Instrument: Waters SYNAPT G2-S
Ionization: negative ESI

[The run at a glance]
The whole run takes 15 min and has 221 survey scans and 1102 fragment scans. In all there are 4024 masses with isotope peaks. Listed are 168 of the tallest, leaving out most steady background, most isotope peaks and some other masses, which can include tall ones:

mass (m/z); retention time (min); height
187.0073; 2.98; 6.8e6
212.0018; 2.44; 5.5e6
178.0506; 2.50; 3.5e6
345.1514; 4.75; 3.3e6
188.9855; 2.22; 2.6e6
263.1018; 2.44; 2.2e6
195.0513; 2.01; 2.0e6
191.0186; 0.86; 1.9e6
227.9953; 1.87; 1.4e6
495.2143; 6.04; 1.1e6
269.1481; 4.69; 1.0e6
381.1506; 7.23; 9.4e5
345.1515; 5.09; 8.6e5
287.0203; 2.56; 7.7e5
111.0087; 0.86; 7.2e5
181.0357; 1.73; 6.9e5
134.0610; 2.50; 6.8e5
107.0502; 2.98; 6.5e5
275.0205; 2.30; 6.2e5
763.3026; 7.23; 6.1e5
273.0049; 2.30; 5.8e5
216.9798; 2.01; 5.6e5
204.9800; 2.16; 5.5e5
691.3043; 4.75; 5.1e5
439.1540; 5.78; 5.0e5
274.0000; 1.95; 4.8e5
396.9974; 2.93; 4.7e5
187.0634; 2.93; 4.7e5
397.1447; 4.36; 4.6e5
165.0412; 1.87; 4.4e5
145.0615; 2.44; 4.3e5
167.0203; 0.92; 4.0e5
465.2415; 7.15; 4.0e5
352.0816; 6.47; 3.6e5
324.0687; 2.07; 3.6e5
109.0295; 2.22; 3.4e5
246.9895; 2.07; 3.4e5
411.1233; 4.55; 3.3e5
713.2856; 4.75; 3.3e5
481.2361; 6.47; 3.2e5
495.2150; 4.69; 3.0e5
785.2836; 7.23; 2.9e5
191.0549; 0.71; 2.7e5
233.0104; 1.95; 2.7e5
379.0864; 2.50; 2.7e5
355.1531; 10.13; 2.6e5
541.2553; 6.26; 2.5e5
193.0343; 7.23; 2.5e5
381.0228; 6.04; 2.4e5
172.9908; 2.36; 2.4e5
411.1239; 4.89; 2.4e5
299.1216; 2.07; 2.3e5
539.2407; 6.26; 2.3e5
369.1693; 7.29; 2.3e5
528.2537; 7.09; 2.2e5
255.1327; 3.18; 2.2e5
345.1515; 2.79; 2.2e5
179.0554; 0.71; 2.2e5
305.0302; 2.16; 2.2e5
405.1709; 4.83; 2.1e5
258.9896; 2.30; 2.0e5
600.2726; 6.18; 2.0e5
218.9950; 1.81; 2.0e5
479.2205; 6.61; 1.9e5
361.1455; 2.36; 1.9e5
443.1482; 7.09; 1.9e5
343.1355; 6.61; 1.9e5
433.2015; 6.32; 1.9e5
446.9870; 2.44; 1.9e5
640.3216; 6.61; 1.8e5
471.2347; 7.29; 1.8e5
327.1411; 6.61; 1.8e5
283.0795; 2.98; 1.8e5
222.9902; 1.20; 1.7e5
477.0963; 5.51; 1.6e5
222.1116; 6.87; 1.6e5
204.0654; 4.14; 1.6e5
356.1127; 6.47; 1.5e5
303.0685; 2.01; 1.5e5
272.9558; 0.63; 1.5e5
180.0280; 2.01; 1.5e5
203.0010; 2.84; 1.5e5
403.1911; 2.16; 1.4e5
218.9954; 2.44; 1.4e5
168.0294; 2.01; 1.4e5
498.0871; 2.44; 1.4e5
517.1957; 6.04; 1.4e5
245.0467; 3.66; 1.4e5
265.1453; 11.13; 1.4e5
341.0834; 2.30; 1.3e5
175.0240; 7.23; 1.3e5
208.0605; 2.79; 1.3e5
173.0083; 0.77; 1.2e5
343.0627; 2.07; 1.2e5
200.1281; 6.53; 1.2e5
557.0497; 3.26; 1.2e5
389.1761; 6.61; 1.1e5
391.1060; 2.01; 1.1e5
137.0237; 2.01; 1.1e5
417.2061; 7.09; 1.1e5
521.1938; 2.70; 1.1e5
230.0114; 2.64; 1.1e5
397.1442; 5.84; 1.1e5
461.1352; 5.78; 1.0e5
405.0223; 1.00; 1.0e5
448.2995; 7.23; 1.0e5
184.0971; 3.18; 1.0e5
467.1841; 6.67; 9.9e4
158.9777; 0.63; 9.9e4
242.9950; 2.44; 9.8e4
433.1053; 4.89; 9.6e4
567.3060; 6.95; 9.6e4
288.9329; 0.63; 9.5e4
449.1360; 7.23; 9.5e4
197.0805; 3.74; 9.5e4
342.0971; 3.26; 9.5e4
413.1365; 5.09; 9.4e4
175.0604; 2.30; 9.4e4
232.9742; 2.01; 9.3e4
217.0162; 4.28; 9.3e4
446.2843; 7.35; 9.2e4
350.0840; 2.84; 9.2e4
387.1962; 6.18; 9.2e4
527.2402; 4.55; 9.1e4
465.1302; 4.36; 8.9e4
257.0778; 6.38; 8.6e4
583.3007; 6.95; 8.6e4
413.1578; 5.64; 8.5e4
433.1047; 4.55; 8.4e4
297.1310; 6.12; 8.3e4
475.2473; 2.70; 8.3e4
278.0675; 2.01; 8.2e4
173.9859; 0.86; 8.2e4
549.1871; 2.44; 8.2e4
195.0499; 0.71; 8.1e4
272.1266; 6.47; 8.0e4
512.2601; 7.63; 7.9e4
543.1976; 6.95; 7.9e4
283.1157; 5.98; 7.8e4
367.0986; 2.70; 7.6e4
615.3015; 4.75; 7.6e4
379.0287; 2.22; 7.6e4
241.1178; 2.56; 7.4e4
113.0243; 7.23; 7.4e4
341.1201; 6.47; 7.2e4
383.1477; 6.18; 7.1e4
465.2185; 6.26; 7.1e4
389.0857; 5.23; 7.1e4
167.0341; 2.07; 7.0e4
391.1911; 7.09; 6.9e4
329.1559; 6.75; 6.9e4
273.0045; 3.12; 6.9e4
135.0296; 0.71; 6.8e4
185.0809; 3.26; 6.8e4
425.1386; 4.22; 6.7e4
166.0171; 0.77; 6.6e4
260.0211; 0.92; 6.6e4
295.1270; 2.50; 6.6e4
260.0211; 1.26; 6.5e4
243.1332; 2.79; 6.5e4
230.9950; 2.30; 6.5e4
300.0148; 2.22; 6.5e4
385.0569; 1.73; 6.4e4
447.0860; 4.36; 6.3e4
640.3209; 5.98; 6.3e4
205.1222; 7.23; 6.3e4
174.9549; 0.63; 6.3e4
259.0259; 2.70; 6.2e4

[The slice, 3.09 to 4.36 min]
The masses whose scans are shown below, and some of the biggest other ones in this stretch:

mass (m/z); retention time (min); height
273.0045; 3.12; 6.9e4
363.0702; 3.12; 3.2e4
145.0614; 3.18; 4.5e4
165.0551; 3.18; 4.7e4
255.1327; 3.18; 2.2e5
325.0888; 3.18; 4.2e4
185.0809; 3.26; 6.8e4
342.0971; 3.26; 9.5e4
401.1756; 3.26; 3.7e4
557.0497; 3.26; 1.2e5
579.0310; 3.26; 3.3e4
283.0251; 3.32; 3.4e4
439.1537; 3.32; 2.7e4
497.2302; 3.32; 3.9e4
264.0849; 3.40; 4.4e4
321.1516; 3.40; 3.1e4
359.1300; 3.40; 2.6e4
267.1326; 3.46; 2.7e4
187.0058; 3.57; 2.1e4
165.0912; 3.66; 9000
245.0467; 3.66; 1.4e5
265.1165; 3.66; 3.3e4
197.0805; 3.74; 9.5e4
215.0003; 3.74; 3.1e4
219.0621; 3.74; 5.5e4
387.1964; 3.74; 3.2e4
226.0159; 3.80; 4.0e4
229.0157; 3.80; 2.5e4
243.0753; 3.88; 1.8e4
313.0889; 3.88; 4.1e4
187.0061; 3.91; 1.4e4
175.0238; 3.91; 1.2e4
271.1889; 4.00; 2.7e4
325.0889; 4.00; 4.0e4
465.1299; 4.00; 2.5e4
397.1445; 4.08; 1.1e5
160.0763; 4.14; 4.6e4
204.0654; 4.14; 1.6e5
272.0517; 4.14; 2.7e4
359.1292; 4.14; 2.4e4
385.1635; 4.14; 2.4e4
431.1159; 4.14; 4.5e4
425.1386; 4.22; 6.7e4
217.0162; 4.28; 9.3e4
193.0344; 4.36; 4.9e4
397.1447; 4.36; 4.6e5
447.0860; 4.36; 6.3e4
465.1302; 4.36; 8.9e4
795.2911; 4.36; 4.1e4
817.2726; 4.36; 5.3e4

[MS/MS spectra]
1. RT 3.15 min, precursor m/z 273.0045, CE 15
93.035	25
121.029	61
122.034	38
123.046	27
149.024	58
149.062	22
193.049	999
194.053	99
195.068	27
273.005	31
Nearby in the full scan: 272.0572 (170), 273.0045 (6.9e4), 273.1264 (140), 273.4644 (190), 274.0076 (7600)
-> C10H9O7S-; most likely C10H10O7S as [M-H]-. No structure assigned.

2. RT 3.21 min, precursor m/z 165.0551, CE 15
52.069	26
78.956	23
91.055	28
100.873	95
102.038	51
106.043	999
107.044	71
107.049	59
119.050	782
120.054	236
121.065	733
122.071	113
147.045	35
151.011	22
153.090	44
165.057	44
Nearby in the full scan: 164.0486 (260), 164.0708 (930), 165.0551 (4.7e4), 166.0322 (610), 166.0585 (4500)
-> Composition C9H9O3-; not identified further.

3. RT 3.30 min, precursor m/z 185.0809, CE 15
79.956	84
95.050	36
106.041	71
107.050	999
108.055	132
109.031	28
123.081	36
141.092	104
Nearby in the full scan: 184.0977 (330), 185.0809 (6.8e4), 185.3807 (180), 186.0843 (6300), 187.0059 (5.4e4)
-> C9H13O4-; most likely C9H14O4 as [M-H]-. No structure assigned.
Candidates for C9H14O4 [M-H]-, with the chance of each: 1,1-Cyclopentanediacetic acid, O=C(O)CC1(CC(=O)O)CCCC1 6% | 2-[3-(carboxymethyl)cyclopentyl]acetic acid, O=C(O)CC1CCC(CC(=O)O)C1 4% | other 90%

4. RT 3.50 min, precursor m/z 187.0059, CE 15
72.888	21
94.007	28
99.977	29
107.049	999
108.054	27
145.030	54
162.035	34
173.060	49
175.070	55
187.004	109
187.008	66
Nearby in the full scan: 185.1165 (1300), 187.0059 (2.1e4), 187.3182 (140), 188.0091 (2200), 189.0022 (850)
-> Neutral losses: SO3 to 107.049. [M-H]- of C7H8O4S, probably p-Cresol sulfate, Cc1ccc(OS(=O)(=O)O)cc1. Class: Organic sulfuric acids and derivatives. A better scan would help confirm this.
Candidates for C7H8O4S [M-H]-, with the chance of each: p-Cresol sulfate, Cc1ccc(OS(=O)(=O)O)cc1 78% | other 22%

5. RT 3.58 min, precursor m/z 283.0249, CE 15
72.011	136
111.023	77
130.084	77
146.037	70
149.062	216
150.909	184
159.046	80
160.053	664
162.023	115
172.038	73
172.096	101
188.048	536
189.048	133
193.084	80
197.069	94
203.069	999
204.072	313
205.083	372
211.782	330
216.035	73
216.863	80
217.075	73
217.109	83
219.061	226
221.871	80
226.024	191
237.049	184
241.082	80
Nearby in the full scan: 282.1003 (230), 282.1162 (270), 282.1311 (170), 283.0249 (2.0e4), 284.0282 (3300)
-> Neutral losses: SO3 to 203.069. No confident formula. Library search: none.

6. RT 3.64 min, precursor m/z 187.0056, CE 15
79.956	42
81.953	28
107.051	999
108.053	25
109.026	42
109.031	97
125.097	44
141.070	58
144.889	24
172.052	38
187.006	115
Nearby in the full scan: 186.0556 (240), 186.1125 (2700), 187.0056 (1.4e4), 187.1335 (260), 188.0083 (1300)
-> [M-H]- of C7H8O4S, probably p-Cresol sulfate, Cc1ccc(OS(=O)(=O)O)cc1. Class: Organic sulfuric acids and derivatives.
Candidates for C7H8O4S [M-H]-, with the chance of each: p-Cresol sulfate, Cc1ccc(OS(=O)(=O)O)cc1 70% | o-cresol sulfate, Cc1ccccc1OS(=O)(=O)O 5% | other 25%

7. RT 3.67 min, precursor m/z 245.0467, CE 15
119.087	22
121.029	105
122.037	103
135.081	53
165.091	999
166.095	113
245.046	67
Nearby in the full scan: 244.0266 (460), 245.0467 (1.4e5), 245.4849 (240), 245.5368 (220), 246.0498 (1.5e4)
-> C10H13O5S-; most likely C10H14O5S as [M-H]-. No structure assigned. Class: Organic sulfuric acids and derivatives.
Candidates for C10H14O5S [M-H]-, with the chance of each: CC(C)c1ccc(CO)cc1OS(=O)(=O)O (in silico) 14% | other 86%

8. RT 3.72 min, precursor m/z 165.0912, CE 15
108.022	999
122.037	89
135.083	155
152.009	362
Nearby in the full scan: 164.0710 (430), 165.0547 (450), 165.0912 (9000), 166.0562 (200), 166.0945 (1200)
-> Comes out with scan 7, whose fragments include this mass, so it may be a piece formed before the scan. From this scan alone: C10H13O2-; most likely C10H14O2 as [M-H]-. No structure assigned.
Candidates for C10H14O2 [M-H]-, with the chance of each: 4-butoxyphenol, CCCCOc1ccc(O)cc1 29% | C=C1C(=O)C(CCC(C)C)=C1O 6% | other 65%

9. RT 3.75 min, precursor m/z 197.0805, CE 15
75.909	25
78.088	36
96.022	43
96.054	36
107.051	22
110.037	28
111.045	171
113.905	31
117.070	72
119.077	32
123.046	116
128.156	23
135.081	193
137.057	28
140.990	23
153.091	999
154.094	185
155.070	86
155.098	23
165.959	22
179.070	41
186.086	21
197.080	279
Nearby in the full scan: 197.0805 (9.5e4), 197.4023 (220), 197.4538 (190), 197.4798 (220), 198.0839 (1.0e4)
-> Composition C10H13O4-; not identified further.

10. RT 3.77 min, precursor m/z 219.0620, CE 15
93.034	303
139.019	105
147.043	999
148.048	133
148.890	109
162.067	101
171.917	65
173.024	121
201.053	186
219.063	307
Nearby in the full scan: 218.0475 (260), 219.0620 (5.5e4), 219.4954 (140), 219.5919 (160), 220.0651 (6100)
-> C10H12NaO4-; most likely C10H14O4 as [M+Na-2H]-. No structure assigned. Another ion of the same compound would help confirm this.

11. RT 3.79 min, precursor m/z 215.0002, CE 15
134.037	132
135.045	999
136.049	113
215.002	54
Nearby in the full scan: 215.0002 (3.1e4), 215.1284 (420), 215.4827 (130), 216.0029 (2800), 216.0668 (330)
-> C8H7O5S-; most likely C8H8O5S as [M-H]-. No structure assigned.
Candidates for C8H8O5S [M-H]-, with the chance of each: (5-ethenyl-2-hydroxyphenyl)oxidanesulfonic acid, C=Cc1ccc(O)c(OS(=O)(=O)O)c1 21% | (4-ethenyl-2-hydroxyphenyl) hydrogen sulfate, C=Cc1ccc(OS(=O)(=O)O)c(O)c1 (in silico) 5% | other 74%

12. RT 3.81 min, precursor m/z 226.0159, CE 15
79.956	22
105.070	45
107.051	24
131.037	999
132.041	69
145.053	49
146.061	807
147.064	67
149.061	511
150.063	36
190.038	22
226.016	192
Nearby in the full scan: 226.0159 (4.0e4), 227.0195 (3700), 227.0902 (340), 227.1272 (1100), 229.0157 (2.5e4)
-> Neutral losses: SO3 to 146.061. C9H8NO4S-; most likely C9H9NO4S as [M-H]-. No structure assigned.
Candidates for C9H9NO4S [M-H]-, with the chance of each: Cn1ccc2cc(OS(=O)(=O)O)ccc21 (in silico) 8% | Cn1cc(OS(=O)(=O)O)c2ccccc21 (in silico) 4% | other 88%

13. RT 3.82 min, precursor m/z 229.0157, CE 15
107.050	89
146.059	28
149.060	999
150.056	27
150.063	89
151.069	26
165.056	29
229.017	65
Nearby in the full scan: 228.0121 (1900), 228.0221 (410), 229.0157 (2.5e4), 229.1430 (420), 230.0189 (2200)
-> C9H9O5S-; most likely C9H10O5S as [M-H]-. No structure assigned. Class: Organic sulfuric acids and derivatives.
Candidates for C9H10O5S [M-H]-, with the chance of each: CC=Cc1cc(O)cc(OS(=O)(=O)O)c1 (in silico) 14% | other 86%

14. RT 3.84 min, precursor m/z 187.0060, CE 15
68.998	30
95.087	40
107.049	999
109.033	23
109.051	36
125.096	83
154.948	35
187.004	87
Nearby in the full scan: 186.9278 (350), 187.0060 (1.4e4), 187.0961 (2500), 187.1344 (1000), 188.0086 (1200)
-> Neutral losses: SO3 to 107.049. C7H7O4S-; most likely C7H8O4S as [M-H]-. No structure assigned.
Candidates for C7H8O4S [M-H]-, with the chance of each: p-Cresol sulfate, Cc1ccc(OS(=O)(=O)O)cc1 21% | other 79%

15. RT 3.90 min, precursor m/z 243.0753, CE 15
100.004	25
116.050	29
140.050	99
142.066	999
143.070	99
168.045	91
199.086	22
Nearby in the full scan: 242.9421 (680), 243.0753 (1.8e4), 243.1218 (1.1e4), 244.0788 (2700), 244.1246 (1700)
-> C13H11N2O3-; most likely C13H12N2O3 as [M-H]-. No structure assigned.
Candidates for C13H12N2O3 [M-H]-, with the chance of each: Indolyl-3-acryloylglycine, O=C(O)CNC(=O)C=Cc1c[nH]c2ccccc12 30% | 2-[3-(1H-indol-2-yl)prop-2-enoylamino]acetic acid, O=C(O)CNC(=O)C=Cc1cc2ccccc2[nH]1 28% | other 42%

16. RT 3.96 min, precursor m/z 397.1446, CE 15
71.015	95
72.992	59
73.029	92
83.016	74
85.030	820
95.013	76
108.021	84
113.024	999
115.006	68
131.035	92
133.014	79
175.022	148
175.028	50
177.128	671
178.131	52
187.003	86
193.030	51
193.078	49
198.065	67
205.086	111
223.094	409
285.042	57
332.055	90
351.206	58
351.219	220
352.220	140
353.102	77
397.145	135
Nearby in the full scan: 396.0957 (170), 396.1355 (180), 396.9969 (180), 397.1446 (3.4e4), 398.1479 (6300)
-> Candidate ion formulas, none certain: C14H25N2O11-, score 0.17. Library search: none.

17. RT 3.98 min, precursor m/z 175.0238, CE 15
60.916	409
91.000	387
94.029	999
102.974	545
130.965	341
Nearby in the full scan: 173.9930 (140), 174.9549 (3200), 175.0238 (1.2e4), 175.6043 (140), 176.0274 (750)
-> Ion formula probably C6H7O6-. A better scan would help confirm this. Much of the strong signal is not assigned to this ion.

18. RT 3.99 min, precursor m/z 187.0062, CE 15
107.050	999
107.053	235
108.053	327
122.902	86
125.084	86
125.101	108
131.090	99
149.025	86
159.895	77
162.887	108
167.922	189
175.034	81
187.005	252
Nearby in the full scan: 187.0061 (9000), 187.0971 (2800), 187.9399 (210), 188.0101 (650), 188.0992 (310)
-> Neutral losses: SO3 to 107.050. [M-H]- of C7H8O4S, probably p-Cresol sulfate, Cc1ccc(OS(=O)(=O)O)cc1. Class: Organic sulfuric acids and derivatives. A better scan would help confirm this.
Candidates for C7H8O4S [M-H]-, with the chance of each: p-Cresol sulfate, Cc1ccc(OS(=O)(=O)O)cc1 78% | other 22%

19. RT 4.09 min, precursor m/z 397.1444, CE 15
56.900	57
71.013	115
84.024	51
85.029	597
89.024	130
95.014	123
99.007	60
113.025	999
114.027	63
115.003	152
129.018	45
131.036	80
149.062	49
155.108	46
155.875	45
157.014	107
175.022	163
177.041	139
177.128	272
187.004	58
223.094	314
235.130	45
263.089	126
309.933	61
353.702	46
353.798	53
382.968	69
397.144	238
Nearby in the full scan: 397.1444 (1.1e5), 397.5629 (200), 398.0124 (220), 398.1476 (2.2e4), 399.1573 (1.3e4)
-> Candidate ion formulas, none certain: C14H25N2O11-, score 0.24. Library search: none.

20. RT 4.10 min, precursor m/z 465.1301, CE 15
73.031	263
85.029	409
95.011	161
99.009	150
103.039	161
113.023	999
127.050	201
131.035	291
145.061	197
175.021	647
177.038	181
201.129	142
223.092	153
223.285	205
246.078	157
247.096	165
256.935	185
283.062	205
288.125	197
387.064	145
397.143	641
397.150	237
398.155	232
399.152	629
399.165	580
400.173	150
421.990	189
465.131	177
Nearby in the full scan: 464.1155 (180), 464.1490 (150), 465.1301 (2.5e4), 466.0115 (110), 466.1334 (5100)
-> No confident formula. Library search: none.

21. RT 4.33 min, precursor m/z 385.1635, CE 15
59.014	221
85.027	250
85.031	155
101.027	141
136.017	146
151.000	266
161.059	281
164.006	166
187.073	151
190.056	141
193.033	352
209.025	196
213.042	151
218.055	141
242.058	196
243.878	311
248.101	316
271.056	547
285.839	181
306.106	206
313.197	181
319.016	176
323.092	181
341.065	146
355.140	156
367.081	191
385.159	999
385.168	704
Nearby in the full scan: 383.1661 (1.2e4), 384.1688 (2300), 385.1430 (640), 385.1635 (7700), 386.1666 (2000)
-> No confident formula. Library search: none.

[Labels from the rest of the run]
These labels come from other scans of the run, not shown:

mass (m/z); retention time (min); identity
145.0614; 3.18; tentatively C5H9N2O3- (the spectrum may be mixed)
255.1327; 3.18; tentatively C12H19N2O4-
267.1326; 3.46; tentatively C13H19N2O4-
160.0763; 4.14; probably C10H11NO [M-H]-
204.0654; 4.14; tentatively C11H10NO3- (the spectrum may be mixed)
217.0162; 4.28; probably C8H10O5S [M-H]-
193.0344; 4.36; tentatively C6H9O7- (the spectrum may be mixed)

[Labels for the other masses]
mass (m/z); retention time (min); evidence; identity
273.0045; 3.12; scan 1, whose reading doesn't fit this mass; no label
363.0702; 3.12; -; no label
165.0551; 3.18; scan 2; C9H9O3-
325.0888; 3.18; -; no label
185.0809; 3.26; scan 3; probably C9H14O4 [M-H]-
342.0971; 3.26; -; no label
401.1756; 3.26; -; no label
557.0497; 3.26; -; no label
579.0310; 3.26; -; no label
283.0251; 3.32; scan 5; no label
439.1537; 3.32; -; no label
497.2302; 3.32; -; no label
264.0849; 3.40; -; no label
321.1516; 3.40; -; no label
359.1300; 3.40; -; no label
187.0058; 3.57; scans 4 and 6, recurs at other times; likely p-Cresol sulfate, C7H8O4S [M-H]- (perhaps background, or a peak's tail)
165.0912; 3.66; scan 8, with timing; C10H13O2-, probably an in-source fragment of the molecule that gives 245.0467 (C10H14O5S)
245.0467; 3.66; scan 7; probably C10H14O5S [M-H]-
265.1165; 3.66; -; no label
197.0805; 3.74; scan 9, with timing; probably [M-H]- of the molecule that gives 219.0621 (C10H14O4)
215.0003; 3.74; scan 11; probably C8H8O5S [M-H]-
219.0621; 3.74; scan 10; probably C10H14O4 [M+Na-2H]-
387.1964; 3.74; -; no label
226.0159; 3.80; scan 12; probably C9H9NO4S [M-H]-
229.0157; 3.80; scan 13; probably C9H10O5S [M-H]-
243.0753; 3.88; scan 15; probably C13H12N2O3 [M-H]-
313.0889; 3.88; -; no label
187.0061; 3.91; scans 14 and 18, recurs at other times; likely p-Cresol sulfate, C7H8O4S [M-H]- (perhaps background, or a peak's tail)
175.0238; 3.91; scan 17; tentatively C6H7O6- (the spectrum may be mixed)
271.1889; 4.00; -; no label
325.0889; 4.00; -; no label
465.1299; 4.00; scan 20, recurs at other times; no label (perhaps background, or a peak's tail)
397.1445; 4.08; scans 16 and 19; no label
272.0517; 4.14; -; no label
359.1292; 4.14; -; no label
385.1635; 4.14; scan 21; no label
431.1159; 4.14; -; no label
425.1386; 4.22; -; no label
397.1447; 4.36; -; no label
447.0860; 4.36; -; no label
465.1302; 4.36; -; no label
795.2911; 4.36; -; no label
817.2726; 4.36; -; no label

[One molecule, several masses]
- At 3.66 min, 2 masses probably come from one molecule, C10H14O5S: 245.0467 [M-H]- and 165.0912 fragment.
- At 3.74 min, 2 masses probably come from one molecule, C10H14O4: 219.0621 [M+Na-2H]- and 197.0805 [M-H]-.